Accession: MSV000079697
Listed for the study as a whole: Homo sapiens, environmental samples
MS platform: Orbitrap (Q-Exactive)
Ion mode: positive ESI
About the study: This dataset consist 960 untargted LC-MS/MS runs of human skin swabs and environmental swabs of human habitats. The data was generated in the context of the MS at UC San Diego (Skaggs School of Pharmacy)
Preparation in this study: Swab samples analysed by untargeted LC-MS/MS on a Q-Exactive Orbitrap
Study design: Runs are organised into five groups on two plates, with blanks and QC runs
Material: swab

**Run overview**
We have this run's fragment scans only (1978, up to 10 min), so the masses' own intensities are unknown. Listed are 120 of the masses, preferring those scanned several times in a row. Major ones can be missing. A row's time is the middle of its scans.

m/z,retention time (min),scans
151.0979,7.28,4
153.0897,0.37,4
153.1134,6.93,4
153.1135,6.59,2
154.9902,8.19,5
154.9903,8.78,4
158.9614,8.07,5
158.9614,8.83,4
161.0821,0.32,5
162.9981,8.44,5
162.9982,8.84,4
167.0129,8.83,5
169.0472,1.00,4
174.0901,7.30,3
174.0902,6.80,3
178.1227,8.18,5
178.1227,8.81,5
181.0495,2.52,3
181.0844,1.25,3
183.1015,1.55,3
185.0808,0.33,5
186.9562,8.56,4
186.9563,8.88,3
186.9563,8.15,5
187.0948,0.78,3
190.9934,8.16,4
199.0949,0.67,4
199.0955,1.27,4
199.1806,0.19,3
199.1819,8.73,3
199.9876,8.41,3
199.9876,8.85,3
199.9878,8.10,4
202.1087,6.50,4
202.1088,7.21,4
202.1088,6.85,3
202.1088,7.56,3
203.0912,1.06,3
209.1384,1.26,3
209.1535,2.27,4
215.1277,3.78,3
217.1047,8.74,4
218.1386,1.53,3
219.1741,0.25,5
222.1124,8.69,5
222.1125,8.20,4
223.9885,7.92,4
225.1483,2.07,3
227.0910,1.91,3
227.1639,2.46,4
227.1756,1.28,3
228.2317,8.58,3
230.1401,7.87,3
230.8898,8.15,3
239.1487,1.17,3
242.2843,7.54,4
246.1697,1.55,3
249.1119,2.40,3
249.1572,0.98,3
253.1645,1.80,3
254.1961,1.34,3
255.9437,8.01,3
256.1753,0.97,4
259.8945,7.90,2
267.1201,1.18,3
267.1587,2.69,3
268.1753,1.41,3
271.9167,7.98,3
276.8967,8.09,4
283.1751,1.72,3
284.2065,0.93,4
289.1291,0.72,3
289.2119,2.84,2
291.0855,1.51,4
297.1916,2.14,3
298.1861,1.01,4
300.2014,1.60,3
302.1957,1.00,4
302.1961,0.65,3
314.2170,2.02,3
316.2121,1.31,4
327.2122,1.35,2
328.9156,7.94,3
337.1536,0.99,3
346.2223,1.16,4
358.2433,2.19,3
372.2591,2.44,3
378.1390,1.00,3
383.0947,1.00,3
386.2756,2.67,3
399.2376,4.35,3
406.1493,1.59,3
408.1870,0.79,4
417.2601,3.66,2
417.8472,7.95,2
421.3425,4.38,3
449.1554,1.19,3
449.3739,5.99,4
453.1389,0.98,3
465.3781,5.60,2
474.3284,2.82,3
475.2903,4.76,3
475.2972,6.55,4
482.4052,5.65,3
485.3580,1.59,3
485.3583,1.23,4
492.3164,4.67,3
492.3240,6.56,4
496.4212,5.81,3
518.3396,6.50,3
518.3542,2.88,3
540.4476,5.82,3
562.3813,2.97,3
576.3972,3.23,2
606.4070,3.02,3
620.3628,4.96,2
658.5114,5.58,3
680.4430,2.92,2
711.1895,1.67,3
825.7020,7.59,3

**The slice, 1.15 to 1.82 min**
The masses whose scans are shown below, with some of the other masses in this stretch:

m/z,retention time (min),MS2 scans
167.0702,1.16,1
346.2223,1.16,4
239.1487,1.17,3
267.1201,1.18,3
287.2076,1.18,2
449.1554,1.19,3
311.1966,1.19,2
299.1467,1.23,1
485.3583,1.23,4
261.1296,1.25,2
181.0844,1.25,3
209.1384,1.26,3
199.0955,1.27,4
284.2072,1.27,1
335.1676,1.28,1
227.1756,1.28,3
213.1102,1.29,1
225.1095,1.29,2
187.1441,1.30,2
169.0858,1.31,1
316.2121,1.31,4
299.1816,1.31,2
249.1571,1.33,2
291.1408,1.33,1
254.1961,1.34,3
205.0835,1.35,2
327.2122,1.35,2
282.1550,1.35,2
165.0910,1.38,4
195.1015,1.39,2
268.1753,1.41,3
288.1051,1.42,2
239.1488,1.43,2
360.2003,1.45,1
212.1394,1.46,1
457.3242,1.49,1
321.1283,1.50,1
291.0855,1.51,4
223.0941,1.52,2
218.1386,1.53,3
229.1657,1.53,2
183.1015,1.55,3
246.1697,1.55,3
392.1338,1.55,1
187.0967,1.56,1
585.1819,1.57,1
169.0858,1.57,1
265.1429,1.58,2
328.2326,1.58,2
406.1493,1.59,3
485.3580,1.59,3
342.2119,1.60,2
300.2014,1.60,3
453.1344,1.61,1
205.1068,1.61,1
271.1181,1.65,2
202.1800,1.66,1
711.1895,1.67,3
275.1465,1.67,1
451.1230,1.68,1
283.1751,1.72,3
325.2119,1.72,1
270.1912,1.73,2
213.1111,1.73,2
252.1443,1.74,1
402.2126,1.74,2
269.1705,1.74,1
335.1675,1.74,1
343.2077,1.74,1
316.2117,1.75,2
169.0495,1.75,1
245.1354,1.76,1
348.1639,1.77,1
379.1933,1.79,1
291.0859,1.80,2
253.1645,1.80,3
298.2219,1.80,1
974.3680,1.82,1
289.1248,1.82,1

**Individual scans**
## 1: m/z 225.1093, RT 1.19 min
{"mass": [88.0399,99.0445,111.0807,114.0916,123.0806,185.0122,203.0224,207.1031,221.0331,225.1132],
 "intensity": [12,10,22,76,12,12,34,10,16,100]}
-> Small ions: 111.0807 C7H11O+, 99.0445 C5H7O2+, 88.0399 C3H6NO2+.

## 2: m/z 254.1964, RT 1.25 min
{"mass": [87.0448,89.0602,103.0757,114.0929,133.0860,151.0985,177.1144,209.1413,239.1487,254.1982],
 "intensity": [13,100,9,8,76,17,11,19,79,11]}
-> Best ion formula, uncertain: C11H28NO5+. Estimated probability 0.62.
Peak formulas, by exact mass:
254.1982 = C11H28NO5+ (precursor)
103.0757 = C5H11O2+
89.0602 = C4H9O2+
87.0448 = C4H7O2+

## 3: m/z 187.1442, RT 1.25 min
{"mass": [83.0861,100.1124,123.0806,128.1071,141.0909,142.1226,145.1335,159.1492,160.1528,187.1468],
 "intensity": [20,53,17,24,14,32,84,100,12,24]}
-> [M+H]+ of C9H18N2O2; best candidate, uncertain: N-(6-formamidohexyl)acetamide, CC(=O)NCCCCCCNC=O. Estimated probability 0.61.
Possible structures for C9H18N2O2 [M+H]+ (probability):
N-(6-formamidohexyl)acetamide, CC(=O)NCCCCCCNC=O (0.61)
other (0.39)
Peak formulas, by exact mass:
159.1492 = C8H19N2O+ loss of CO
145.1335 = C7H17N2O+ loss of C2H2O
142.1226 = C8H16NO+ loss of CH3NO
141.0909 = C8H13O2+ loss of CH6N2
128.1071 = C7H14NO+ loss of C2H5NO
123.0806 = C8H11O+
100.1124 = C6H14N+ loss of C3H5NO2
83.0861 = C6H11+

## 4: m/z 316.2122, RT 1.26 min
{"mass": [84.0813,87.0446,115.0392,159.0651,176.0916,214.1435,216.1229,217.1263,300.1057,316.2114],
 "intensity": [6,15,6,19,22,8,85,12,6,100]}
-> [M+H]+ of C16H29NO5; best candidate, uncertain: COC(=O)CCC(=O)OCCN1C(C)(C)CC(O)CC1(C)C. Estimated probability 0.62.
Possible structures for C16H29NO5 [M+H]+ (probability):
COC(=O)CCC(=O)OCCN1C(C)(C)CC(O)CC1(C)C (0.62)
C=C(CC(=O)OC)OOCCN1C(C)(C)CC(O)CC1(C)C (0.06)
COC(=O)CCC(=O)OCCN1C(C)(C)CCC(O)C1(C)C (0.03)
other (0.29)
Peak formulas, by exact mass:
316.2114 = C16H30NO5+ (precursor)
216.1229 = C10H18NO4+
214.1435 = C11H20NO3+
176.0916 = C7H14NO4+
159.0651 = C7H11O4+
115.0392 = C5H7O3+
87.0446 = C4H7O2+
84.0813 = C5H10N+

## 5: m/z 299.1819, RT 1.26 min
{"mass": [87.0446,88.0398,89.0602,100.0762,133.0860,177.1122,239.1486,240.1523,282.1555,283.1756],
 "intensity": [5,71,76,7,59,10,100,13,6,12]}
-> Likely NC(=O)OCCOCCOCCOCCOCCO (C11H23NO7, [M+NH4]+). Estimated probability 0.73.
Possible structures for C11H23NO7 [M+NH4]+ (probability):
NC(=O)OCCOCCOCCOCCOCCO (0.73)
other (0.27)
Peak formulas, by exact mass:
282.1555 = C11H24NO7+ loss of NH3
239.1486 = C10H23O6+ loss of CH4N2O
100.0762 = C5H10NO+
89.0602 = C4H9O2+
88.0398 = C3H6NO2+
87.0446 = C4H7O2+

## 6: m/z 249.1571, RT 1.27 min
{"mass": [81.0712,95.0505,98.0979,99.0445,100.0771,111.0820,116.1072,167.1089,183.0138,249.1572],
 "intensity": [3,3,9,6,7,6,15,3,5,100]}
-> Ion formula C12H22N2NaO2+; adduct and structure open. This scan alone may not settle the call.

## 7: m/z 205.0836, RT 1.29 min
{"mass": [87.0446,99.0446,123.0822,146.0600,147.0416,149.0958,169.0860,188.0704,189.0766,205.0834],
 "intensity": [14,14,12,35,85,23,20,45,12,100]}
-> Best ion formula, uncertain: C10H14NaO3+. This scan alone may not settle the call.

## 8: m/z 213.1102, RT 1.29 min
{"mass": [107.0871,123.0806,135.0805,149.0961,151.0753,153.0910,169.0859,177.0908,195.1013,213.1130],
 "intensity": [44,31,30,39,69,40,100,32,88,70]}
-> Mass differences fit H2O to 195.1013. Small ions: 149.0961 C10H13O+, 135.0805 C9H11O+.

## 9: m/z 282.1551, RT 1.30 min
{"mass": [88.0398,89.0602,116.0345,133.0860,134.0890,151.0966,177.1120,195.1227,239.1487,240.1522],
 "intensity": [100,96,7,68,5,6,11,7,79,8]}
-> Elutes with scan 5, and together they fit one molecule, C11H23NO7, as [M+NH4]+ there and [M+H]+ here. [M+H]+ of C11H23NO7; best candidate, uncertain: NC(=O)OCCOCCOCCOCCOCCO. Estimated probability 0.68.
Possible structures for C11H23NO7 [M+H]+ (probability):
NC(=O)OCCOCCOCCOCCOCCO (0.68)
other (0.32)
Peak formulas, by exact mass:
239.1487 = C10H23O6+ loss of HNCO
195.1227 = C8H19O5+ loss of C3H5NO2
151.0966 = C6H15O4+
116.0345 = C4H6NO3+
89.0602 = C4H9O2+
88.0398 = C3H6NO2+

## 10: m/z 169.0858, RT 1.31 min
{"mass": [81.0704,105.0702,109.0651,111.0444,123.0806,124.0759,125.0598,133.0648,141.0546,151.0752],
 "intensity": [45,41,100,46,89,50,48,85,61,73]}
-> Ion formula C9H13O3+; adduct and structure open. Estimated probability 1.00.
Peak formulas, by exact mass:
151.0752 = C9H11O2+ loss of H2O
141.0546 = C7H9O3+ loss of C2H4
133.0648 = C9H9O+ loss of 2 H2O
125.0598 = C7H9O2+ loss of C2H4O
123.0806 = C8H11O+ loss of CH2O2
111.0444 = C6H7O2+ loss of C3H6O
109.0651 = C7H9O+ loss of C2H4O2
105.0702 = C8H9+ loss of CH2O2 + H2O
81.0704 = C6H9+ loss of C3H4O3

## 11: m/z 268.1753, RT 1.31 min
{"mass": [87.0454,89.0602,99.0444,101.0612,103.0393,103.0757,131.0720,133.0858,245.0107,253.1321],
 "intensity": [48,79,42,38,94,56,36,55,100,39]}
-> Best ion formula, uncertain: C11H26NO6+.

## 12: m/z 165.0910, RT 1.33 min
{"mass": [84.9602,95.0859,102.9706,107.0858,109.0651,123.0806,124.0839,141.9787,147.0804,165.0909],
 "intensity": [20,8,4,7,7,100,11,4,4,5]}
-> Ion C10H13O2+, likely [M+H]+ of C10H12O2; structure open. Estimated probability 0.83.
Peak formulas, by exact mass:
165.0909 = C10H13O2+ (precursor)
123.0806 = C8H11O+ loss of C2H2O
109.0651 = C7H9O+ loss of C3H4O
107.0858 = C8H11+ loss of C2H2O2
95.0859 = C7H11+ loss of C3H2O2

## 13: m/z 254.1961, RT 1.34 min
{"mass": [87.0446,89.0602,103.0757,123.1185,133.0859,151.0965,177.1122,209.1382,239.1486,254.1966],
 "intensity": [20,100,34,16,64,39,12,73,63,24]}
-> Ion C11H28NO5+, likely [M+NH4]+ of C11H24O5; structure open. Estimated probability 0.79.
Peak formulas, by exact mass:
254.1966 = C11H28NO5+ (precursor)
209.1382 = C9H21O5+ loss of C2H7N
151.0965 = C6H15O4+
103.0757 = C5H11O2+
89.0602 = C4H9O2+
87.0446 = C4H7O2+

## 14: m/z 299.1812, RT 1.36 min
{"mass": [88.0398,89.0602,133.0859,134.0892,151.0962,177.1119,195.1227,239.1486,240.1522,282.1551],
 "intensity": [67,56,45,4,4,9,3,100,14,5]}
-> Likely NC(=O)OCCOCCOCCOCCOCCO (C11H23NO7, [M+NH4]+). Estimated probability 0.74.
Possible structures for C11H23NO7 [M+NH4]+ (probability):
NC(=O)OCCOCCOCCOCCOCCO (0.74)
other (0.26)
Peak formulas, by exact mass:
282.1551 = C11H24NO7+ loss of NH3
239.1486 = C10H23O6+ loss of CH4N2O
151.0962 = C6H15O4+
89.0602 = C4H9O2+
88.0398 = C3H6NO2+

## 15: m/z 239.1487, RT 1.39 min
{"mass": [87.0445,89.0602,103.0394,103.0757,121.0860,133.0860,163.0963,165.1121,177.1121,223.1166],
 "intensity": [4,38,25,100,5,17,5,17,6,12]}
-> Ion C10H23O6+, likely [M+H]+ of C10H22O6; structure open. Estimated probability 0.97.
Peak formulas, by exact mass:
165.1121 = C7H17O4+ loss of C3H6O2
163.0963 = C7H15O4+ loss of C3H8O2
121.0860 = C5H13O3+
103.0757 = C5H11O2+
103.0394 = C4H7O3+
89.0602 = C4H9O2+

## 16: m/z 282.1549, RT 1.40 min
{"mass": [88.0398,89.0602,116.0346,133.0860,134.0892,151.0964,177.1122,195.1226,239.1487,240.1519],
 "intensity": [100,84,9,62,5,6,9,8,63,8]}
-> Elutes with scan 5, and the two masses fit one molecule, C11H23NO7, as [M+NH4]+ there and [M+H]+ here. [M+H]+ of C11H23NO7; best candidate, uncertain: NC(=O)OCCOCCOCCOCCOCCO. Estimated probability 0.68.
Possible structures for C11H23NO7 [M+H]+ (probability):
NC(=O)OCCOCCOCCOCCOCCO (0.68)
other (0.32)
Peak formulas, by exact mass:
239.1487 = C10H23O6+ loss of HNCO
195.1226 = C8H19O5+ loss of C3H5NO2
151.0964 = C6H15O4+
116.0346 = C4H6NO3+
89.0602 = C4H9O2+
88.0398 = C3H6NO2+

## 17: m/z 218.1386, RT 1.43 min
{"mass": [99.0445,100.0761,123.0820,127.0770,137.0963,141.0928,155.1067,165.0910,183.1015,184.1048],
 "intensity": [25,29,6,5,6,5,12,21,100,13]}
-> Ion formula C10H20NO4+; adduct and structure open. Estimated probability 1.00.
Peak formulas, by exact mass:
183.1015 = C10H15O3+ loss of H2O + NH3
165.0910 = C10H13O2+ loss of 2 H2O + NH3
155.1067 = C9H15O2+ loss of CH5NO2
137.0963 = C9H13O+
99.0445 = C5H7O2+

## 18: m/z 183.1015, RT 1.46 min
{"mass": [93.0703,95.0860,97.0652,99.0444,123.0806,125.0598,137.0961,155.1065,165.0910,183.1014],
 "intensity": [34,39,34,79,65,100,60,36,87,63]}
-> Ion formula C10H15O3+; adduct and structure open. Estimated probability 1.00.
Peak formulas, by exact mass:
183.1014 = C10H15O3+ (precursor)
165.0910 = C10H13O2+ loss of H2O
155.1065 = C9H15O2+ loss of CO
137.0961 = C9H13O+ loss of CH2O2
125.0598 = C7H9O2+ loss of C3H6O
123.0806 = C8H11O+ loss of C2H4O2
99.0444 = C5H7O2+ loss of C5H8O
97.0652 = C6H9O+ loss of C4H6O2
95.0860 = C7H11+ loss of C3H4O3
93.0703 = C7H9+ loss of C3H6O3

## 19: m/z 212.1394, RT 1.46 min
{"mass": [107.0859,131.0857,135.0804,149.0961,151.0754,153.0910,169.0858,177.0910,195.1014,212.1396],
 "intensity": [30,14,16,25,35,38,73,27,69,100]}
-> Best ion formula, uncertain: C10H18N3O2+. This ion alone may not settle the call. Estimated probability 0.90.
Peak formulas, by exact mass:
212.1396 = C10H18N3O2+ (precursor)
169.0858 = C7H11N3O2+•
153.0910 = C9H13O2+ loss of CH5N3
151.0754 = C9H11O2+ loss of CH7N3
135.0804 = C9H11O+ loss of CH7N3O
107.0859 = C8H11+

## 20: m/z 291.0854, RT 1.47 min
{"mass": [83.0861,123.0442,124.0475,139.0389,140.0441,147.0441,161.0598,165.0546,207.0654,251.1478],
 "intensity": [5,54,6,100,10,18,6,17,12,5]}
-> [M+H]+, C15H14O6, Oc1cc(O)c2c(c1)OC(c1ccc(O)c(O)c1)C(O)C2, epicatechin [level 2] The spectrum does not separate it from 3`,4,4`,5,7-Pentahydroxyflavan (Oc1cc(O)c2c(c1)OC(c1ccc(O)c(O)c1)CC2O).
Peak formulas, by exact mass:
207.0654 = C11H11O4+ loss of C4H4O2
165.0546 = C9H9O3+
161.0598 = C10H9O2+
147.0441 = C9H7O2+
139.0389 = C7H7O3+
123.0442 = C7H7O2+

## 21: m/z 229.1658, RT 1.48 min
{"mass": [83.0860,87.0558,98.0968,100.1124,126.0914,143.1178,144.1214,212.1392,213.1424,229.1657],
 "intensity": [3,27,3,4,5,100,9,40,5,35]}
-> Ion formula C10H21N4O2+; adduct and structure open. Estimated probability 0.98.
Peak formulas, by exact mass:
229.1657 = C10H21N4O2+ (precursor)
212.1392 = C10H18N3O2+ loss of NH3
143.1178 = C7H15N2O+ loss of C3H6N2O
126.0914 = C7H12NO+
100.1124 = C6H14N+
87.0558 = C3H7N2O+

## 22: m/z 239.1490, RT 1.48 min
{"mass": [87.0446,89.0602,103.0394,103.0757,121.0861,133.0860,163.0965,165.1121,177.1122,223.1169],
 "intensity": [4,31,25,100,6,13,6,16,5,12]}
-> Ion C10H23O6+, likely [M+H]+ of C10H22O6; structure open. Estimated probability 0.96.
Peak formulas, by exact mass:
165.1121 = C7H17O4+ loss of C3H6O2
163.0965 = C7H15O4+ loss of C3H8O2
121.0861 = C5H13O3+
103.0757 = C5H11O2+
103.0394 = C4H7O3+
89.0602 = C4H9O2+

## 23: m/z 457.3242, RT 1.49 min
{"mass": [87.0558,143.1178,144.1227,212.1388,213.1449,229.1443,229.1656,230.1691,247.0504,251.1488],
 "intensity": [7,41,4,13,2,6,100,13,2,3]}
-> Ion C20H41N8O4+, likely [2M+H]+ of C10H20N4O2; structure open. This ion alone may not settle the call. Estimated probability 0.71.
Peak formulas, by exact mass:
229.1656 = C10H21N4O2+
143.1178 = C7H15N2O+
87.0558 = C3H7N2O+

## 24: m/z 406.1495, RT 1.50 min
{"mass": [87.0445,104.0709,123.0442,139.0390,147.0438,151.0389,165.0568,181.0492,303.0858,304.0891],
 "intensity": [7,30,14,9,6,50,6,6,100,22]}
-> Ion C20H24NO8+, likely [M+H]+ of C20H23NO8; structure open. Estimated probability 0.95.
Possible structures for C20H23NO8 [M+H]+ (probability):
O=C(O)CCCNCc1c(O)cc(O)c2c1OC(c1ccc(O)c(O)c1)C(O)C2 (in silico) (0.20)
other (0.80)
Peak formulas, by exact mass:
303.0858 = C16H15O6+
181.0492 = C9H9O4+
151.0389 = C8H7O3+
147.0438 = C9H7O2+
139.0390 = C7H7O3+
123.0442 = C7H7O2+
104.0709 = C4H10NO2+
87.0445 = C4H7O2+

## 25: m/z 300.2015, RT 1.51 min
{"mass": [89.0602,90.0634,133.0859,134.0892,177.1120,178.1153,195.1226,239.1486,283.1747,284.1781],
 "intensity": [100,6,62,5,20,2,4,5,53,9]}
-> Hexaethylene glycol, OCCOCCOCCOCCOCCOCCO; C12H26O7, [M+NH4]+. No standard was run. Estimated probability 0.94.
Possible structures for C12H26O7 [M+NH4]+ (probability):
Hexaethylene glycol, OCCOCCOCCOCCOCCOCCO (0.94)
other (0.06)
Peak formulas, by exact mass:
283.1747 = C12H27O7+ loss of NH3
239.1486 = C10H23O6+ loss of C2H7NO
89.0602 = C4H9O2+

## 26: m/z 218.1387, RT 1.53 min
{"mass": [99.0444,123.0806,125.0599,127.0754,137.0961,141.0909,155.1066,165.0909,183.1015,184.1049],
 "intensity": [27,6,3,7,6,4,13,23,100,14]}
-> Ion C10H20NO4+, likely [M+NH4]+ of C10H16O4; structure open. Estimated probability 0.99.
Possible structures for C10H16O4 [M+NH4]+ (probability):
6,9-dioxo-decanoic acid, CC(=O)CCC(=O)CCCCC(=O)O (0.18)
other (0.82)
Peak formulas, by exact mass:
183.1015 = C10H15O3+ loss of H2O + NH3
165.0909 = C10H13O2+ loss of 2 H2O + NH3
155.1066 = C9H15O2+ loss of CH5NO2
141.0909 = C8H13O2+ loss of C2H7NO2
137.0961 = C9H13O+
127.0754 = C7H11O2+ loss of C3H9NO2
123.0806 = C8H11O+
99.0444 = C5H7O2+

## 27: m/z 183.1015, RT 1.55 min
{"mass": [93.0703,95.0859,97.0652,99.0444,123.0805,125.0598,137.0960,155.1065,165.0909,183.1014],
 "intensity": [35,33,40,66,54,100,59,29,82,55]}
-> Elutes with scan 26, and together they fit one molecule, C10H16O4, as [M+NH4]+ there and [M+H-H2O]+ here. The ion is then C10H15O3+.
Peak formulas, by exact mass:
183.1014 = C10H15O3+ (precursor)
165.0909 = C10H13O2+ loss of H2O
155.1065 = C9H15O2+ loss of CO
137.0960 = C9H13O+ loss of CH2O2
125.0598 = C7H9O2+ loss of C3H6O
123.0805 = C8H11O+ loss of C2H4O2
99.0444 = C5H7O2+ loss of C5H8O
97.0652 = C6H9O+ loss of C4H6O2
95.0859 = C7H11+ loss of C3H4O3
93.0703 = C7H9+ loss of C3H6O3

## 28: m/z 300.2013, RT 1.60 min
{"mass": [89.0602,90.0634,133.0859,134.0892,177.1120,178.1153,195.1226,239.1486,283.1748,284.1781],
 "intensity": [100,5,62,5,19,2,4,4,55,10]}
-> Hexaethylene glycol, OCCOCCOCCOCCOCCOCCO; C12H26O7, [M+NH4]+. No standard was run. Estimated probability 0.94.
Possible structures for C12H26O7 [M+NH4]+ (probability):
Hexaethylene glycol, OCCOCCOCCOCCOCCOCCO (0.94)
other (0.06)
Peak formulas, by exact mass:
283.1748 = C12H27O7+ loss of NH3
89.0602 = C4H9O2+

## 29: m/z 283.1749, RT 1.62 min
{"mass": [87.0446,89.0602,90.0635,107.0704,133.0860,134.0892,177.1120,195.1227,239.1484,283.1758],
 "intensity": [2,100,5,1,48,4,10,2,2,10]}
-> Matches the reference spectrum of Hexaethylene glycol. Formula C12H26O7, ion [M+H]+, structure OCCOCCOCCOCCOCCOCCO.
Peak formulas, by exact mass:
283.1758 = C12H27O7+ (precursor)
239.1484 = C10H23O6+ loss of C2H4O
195.1227 = C8H19O5+ loss of C4H8O2
89.0602 = C4H9O2+
87.0446 = C4H7O2+

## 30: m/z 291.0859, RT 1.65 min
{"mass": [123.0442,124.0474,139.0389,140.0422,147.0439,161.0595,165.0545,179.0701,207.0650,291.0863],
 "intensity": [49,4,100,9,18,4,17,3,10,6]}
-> Neutral formula C15H14O6 ([M+H]+); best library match epicatechin, SMILES Oc1cc(O)c2c(c1)OC(c1ccc(O)c(O)c1)C(O)C2. Ambiguous: 3`,4,4`,5,7-Pentahydroxyflavan (Oc1cc(O)c2c(c1)OC(c1ccc(O)c(O)c1)CC2O) fits too.
Peak formulas, by exact mass:
291.0863 = C15H15O6+ (precursor)
207.0650 = C11H11O4+ loss of C4H4O2
179.0701 = C10H11O3+
165.0545 = C9H9O3+
161.0595 = C10H9O2+
147.0439 = C9H7O2+
139.0389 = C7H7O3+
123.0442 = C7H7O2+

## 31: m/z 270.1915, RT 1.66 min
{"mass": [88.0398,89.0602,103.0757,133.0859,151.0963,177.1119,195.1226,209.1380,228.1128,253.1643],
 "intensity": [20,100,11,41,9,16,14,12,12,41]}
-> Ion C11H28NO6+, likely [M+NH4]+ of C11H24O6; structure open. Estimated probability 0.95.
Possible structures for C11H24O6 [M+NH4]+ (probability):
CC(CO)OCCOCCOCCOCCO (in silico) (0.10)
CC(O)COCCOCCOCCOCCO (0.10)
2,5,8,11,14-Pentaoxahexadecan-16-ol, COCCOCCOCCOCCOCCO (0.07)
other (0.73)
Peak formulas, by exact mass:
253.1643 = C11H25O6+ loss of NH3
209.1380 = C9H21O5+ loss of C2H7NO
195.1226 = C8H19O5+ loss of C3H9NO
151.0963 = C6H15O4+
103.0757 = C5H11O2+
89.0602 = C4H9O2+

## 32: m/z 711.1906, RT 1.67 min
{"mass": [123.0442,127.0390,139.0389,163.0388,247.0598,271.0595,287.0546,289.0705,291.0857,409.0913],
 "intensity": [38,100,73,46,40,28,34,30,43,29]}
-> Ion C35H35O16+, likely [M+H]+ of C35H34O16; structure open. Estimated probability 0.98. Likely class: Flavonoids.
Possible structures for C35H34O16 [M+H]+ (probability):
Oc1cc(O)c2c(c1)OC(c1ccc(O)c(O)c1)C(OC1OCC(O)C(O)C1O)C2c1c(O)cc(O)c2c1OC(c1ccc(O)c(O)c1)C(O)C2 (in silico) (0.16)
Oc1cc(O)c2c(c1)OC(c1ccc(O)c(O)c1)C(O)C2c1c(OC2OCC(O)C(O)C2O)cc(O)c2c1OC(c1ccc(O)c(O)c1)C(O)C2 (0.06)
other (0.78)
Peak formulas, by exact mass:
409.0913 = C22H17O8+
289.0705 = C15H13O6+
287.0546 = C15H11O6+
247.0598 = C13H11O5+
163.0388 = C9H7O3+
139.0389 = C7H7O3+
127.0390 = C6H7O3+
123.0442 = C7H7O2+

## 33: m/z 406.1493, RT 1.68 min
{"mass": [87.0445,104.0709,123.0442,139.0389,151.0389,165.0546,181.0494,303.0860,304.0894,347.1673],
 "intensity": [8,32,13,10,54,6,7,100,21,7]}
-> Ion C20H24NO8+, likely [M+H]+ of C20H23NO8; structure open. Estimated probability 0.95.
Possible structures for C20H23NO8 [M+H]+ (probability):
O=C(O)CCCNCc1c(O)cc(O)c2c1OC(c1ccc(O)c(O)c1)C(O)C2 (in silico) (0.20)
other (0.80)
Peak formulas, by exact mass:
303.0860 = C16H15O6+
181.0494 = C9H9O4+
165.0546 = C9H9O3+
151.0389 = C8H7O3+
139.0389 = C7H7O3+
123.0442 = C7H7O2+
104.0709 = C4H10NO2+
87.0445 = C4H7O2+

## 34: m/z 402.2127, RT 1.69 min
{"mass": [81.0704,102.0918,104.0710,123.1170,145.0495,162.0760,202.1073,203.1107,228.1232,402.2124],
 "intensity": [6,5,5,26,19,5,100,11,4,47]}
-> Ion C19H32NO8+, likely [M+H]+ of C19H31NO8; structure open. Estimated probability 0.98.
Possible structures for C19H31NO8 [M+H]+ (probability):
CC1(C)CC(OC(=O)CCC(=O)O)CC(C)(C)N1CCOC(=O)CCC(=O)O (in silico) (0.22)
other (0.78)
Peak formulas, by exact mass:
402.2124 = C19H32NO8+ (precursor)
228.1232 = C11H18NO4+
202.1073 = C9H16NO4+
162.0760 = C6H12NO4+
145.0495 = C6H9O4+
123.1170 = C9H15+
104.0710 = C4H10NO2+
102.0918 = C5H12NO+
81.0704 = C6H9+

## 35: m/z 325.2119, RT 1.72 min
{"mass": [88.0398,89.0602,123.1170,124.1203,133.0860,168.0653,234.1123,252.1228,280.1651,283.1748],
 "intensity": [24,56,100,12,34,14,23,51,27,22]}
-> Candidate ion formulas, none certain: C17H29N2O4+ 0.87. If C17H29N2O4+: peaks explained: 252.1228 C13H18NO4+, 168.0653 C8H10NO3+, 123.1170 C9H15+, 88.0398 C3H6NO2+.

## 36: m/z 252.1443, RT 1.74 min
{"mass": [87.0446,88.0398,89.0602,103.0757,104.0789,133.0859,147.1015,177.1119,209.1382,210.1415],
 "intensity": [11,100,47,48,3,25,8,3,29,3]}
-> Tentatively 2-[2-[2-(2-methoxyethoxy)ethoxy]ethoxy]ethyl carbamate, COCCOCCOCCOCCOC(N)=O or a related isomer (C10H21NO6, [M+H]+). Estimated probability 0.51.
Possible structures for C10H21NO6 [M+H]+ (probability):
2-[2-[2-(2-methoxyethoxy)ethoxy]ethoxy]ethyl carbamate, COCCOCCOCCOCCOC(N)=O (0.42)
other (0.58)
Peak formulas, by exact mass:
209.1382 = C9H21O5+ loss of HNCO
147.1015 = C7H15O3+
103.0757 = C5H11O2+
89.0602 = C4H9O2+
88.0398 = C3H6NO2+
87.0446 = C4H7O2+

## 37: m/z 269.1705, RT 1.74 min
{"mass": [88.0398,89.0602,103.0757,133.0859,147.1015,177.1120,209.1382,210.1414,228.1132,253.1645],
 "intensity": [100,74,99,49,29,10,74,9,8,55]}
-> Appears at about the same time as scan 36, and together they fit one molecule, C10H21NO6, as [M+H]+ there and [M+NH4]+ here. That would make the ion C10H25N2O6+.
Peak formulas, by exact mass:
209.1382 = C9H21O5+ loss of CH4N2O
147.1015 = C7H15O3+
103.0757 = C5H11O2+
89.0602 = C4H9O2+
88.0398 = C3H6NO2+

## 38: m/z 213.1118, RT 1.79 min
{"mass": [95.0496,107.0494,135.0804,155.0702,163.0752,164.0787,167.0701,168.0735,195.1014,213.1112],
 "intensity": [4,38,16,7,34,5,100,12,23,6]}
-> Ion formula C11H17O4+; adduct and structure open. Estimated probability 1.00.
Peak formulas, by exact mass:
213.1112 = C11H17O4+ (precursor)
195.1014 = C11H15O3+ loss of H2O
167.0701 = C9H11O3+ loss of C2H6O
163.0752 = C10H11O2+
155.0702 = C8H11O3+ loss of C3H6O
135.0804 = C9H11O+ loss of C2H6O3
107.0494 = C7H7O+
95.0496 = C6H7O+

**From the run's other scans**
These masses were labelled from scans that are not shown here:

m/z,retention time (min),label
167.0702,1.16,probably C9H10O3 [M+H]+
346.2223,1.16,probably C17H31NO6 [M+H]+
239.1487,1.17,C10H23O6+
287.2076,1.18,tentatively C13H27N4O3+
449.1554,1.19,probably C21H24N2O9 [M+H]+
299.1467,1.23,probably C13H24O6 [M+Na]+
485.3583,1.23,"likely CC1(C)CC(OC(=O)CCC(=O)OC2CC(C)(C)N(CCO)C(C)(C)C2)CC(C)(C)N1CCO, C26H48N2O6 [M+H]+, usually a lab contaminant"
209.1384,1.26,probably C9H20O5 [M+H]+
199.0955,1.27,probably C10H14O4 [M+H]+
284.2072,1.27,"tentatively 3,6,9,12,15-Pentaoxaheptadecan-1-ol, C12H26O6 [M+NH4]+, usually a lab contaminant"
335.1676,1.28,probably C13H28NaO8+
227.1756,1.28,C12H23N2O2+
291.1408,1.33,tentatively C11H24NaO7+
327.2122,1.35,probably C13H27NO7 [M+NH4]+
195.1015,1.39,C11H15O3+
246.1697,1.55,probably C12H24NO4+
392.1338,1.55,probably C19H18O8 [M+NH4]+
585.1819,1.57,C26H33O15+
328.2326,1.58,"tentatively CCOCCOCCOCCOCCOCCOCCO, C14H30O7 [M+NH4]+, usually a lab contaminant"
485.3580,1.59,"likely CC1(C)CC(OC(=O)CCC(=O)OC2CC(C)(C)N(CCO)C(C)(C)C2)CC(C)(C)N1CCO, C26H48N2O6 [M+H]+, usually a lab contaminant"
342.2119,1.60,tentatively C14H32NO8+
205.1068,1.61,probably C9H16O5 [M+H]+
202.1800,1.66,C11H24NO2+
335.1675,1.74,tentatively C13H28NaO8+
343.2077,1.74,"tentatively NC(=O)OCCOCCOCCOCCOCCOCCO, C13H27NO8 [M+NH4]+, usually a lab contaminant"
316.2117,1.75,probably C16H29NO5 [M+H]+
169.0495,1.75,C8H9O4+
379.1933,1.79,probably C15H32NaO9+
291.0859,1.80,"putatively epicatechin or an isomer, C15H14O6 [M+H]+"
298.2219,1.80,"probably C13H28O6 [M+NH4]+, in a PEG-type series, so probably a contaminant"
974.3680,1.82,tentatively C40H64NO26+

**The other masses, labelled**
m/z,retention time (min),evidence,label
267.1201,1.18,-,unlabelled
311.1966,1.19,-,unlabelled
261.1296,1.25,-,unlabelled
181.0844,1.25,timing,probably [M+H-H2O]+ of the molecule that gives 199.0955 (C10H14O4)
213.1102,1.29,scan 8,unlabelled
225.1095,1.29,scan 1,unlabelled
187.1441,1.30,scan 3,"tentatively N-(6-formamidohexyl)acetamide, C9H18N2O2 [M+H]+"
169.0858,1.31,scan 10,C9H13O3+
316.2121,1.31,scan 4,"tentatively COC(=O)CCC(=O)OCCN1C(C)(C)CC(O)CC1(C)C, C16H29NO5 [M+H]+, usually a lab contaminant"
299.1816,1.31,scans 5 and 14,"likely NC(=O)OCCOCCOCCOCCOCCO, C11H23NO7 [M+NH4]+, usually a lab contaminant"
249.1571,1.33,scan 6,probably C12H22N2NaO2+
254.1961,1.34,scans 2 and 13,probably C11H24O5 [M+NH4]+
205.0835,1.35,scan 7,tentatively C10H14NaO3+
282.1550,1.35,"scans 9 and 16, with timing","probably [M+H]+ of the molecule that gives 299.1816 (likely NC(=O)OCCOCCOCCOCCOCCO), usually a lab contaminant"
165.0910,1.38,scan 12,probably C10H12O2 [M+H]+
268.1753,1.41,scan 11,tentatively C11H26NO6+
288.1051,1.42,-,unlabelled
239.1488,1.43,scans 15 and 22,"probably C10H22O6 [M+H]+, in a PEG-type series, so probably a contaminant"
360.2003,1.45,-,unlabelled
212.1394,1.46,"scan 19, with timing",probably [M+H-NH3]+ of the molecule that gives 457.3242 (C10H20N4O2)
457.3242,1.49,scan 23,probably C10H20N4O2 [2M+H]+
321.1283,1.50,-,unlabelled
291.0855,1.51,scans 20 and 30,"putatively epicatechin or an isomer, C15H14O6 [M+H]+"
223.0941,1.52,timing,probably [M+Na]+ of the molecule that gives 218.1386 (C10H16O4)
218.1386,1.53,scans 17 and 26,probably C10H16O4 [M+NH4]+
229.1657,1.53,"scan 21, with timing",probably [M+H]+ of the molecule that gives 457.3242 (C10H20N4O2)
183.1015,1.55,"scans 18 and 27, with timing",probably [M+H-H2O]+ of the molecule that gives 218.1386 (C10H16O4)
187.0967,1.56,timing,probably [M+H-H2O]+ of the molecule that gives 205.1068 (C9H16O5)
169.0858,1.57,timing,probably [M+H-2H2O]+ of the molecule that gives 205.1068 (C9H16O5)
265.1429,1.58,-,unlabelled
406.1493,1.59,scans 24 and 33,probably C20H23NO8 [M+H]+
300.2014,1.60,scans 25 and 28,"Hexaethylene glycol, C12H26O7 [M+NH4]+, usually a lab contaminant"
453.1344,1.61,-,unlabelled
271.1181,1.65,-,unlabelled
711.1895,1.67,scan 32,probably C35H34O16 [M+H]+
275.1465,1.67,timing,"probably [M+Na]+ of the molecule that gives 270.1912 (C11H24O6), in a PEG-type series, so probably a contaminant"
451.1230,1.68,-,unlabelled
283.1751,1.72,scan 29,"putatively Hexaethylene glycol, C12H26O7 [M+H]+, usually a lab contaminant"
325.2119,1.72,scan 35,unlabelled
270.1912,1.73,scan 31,"probably C11H24O6 [M+NH4]+, in a PEG-type series, so probably a contaminant"
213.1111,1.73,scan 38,C11H17O4+
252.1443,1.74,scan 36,"tentatively 2-[2-[2-(2-methoxyethoxy)ethoxy]ethoxy]ethyl carbamate or an isomer, C10H21NO6 [M+H]+, usually a lab contaminant"
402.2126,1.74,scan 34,probably C19H31NO8 [M+H]+
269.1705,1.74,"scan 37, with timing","probably [M+NH4]+ of the molecule that gives 252.1443 (C10H21NO6), usually a lab contaminant"
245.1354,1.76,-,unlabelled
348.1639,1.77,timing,"probably [M+Na]+ of the molecule that gives 343.2077 (tentatively NC(=O)OCCOCCOCCOCCOCCOCCO), usually a lab contaminant"
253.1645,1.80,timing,"probably [M+H]+ of the molecule that gives 270.1912 (C11H24O6), in a PEG-type series, so probably a contaminant"
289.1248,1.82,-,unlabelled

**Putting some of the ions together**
- At 1.27 min, 2 masses probably come from one molecule, C10H14O4: 199.0955 [M+H]+ and 181.0844 [M+H-H2O]+.
- At 1.31 min, 2 masses probably come from one molecule, likely NC(=O)OCCOCCOCCOCCOCCO (C11H23NO7), usually a lab contaminant: 299.1816 [M+NH4]+ and 282.1550 [M+H]+.
- At 1.49 min, 3 masses probably come from one molecule, C10H20N4O2: 457.3242 [2M+H]+, 229.1657 [M+H]+ and 212.1394 [M+H-NH3]+.
- At 1.53 min, 3 masses probably come from one molecule, C10H16O4: 218.1386 [M+NH4]+, 223.0941 [M+Na]+ and 183.1015 [M+H-H2O]+.
- At 1.61 min, 3 masses probably come from one molecule, C9H16O5: 205.1068 [M+H]+, 187.0967 [M+H-H2O]+ and 169.0858 [M+H-2H2O]+.
- At 1.73 min, 3 masses probably come from one molecule, C11H24O6, in a PEG-type series, so probably a contaminant: 270.1912 [M+NH4]+, 253.1645 [M+H]+ and 275.1465 [M+Na]+.
- At 1.74 min, 2 masses probably come from one molecule, tentatively 2-[2-[2-(2-methoxyethoxy)ethoxy]ethoxy]ethyl carbamate or an isomer (C10H21NO6), usually a lab contaminant: 252.1443 [M+H]+ and 269.1705 [M+NH4]+.
- At 1.74 min, 2 masses probably come from one molecule, tentatively NC(=O)OCCOCCOCCOCCOCCOCCO (C13H27NO8), usually a lab contaminant: 343.2077 [M+NH4]+ and 348.1639 [M+Na]+.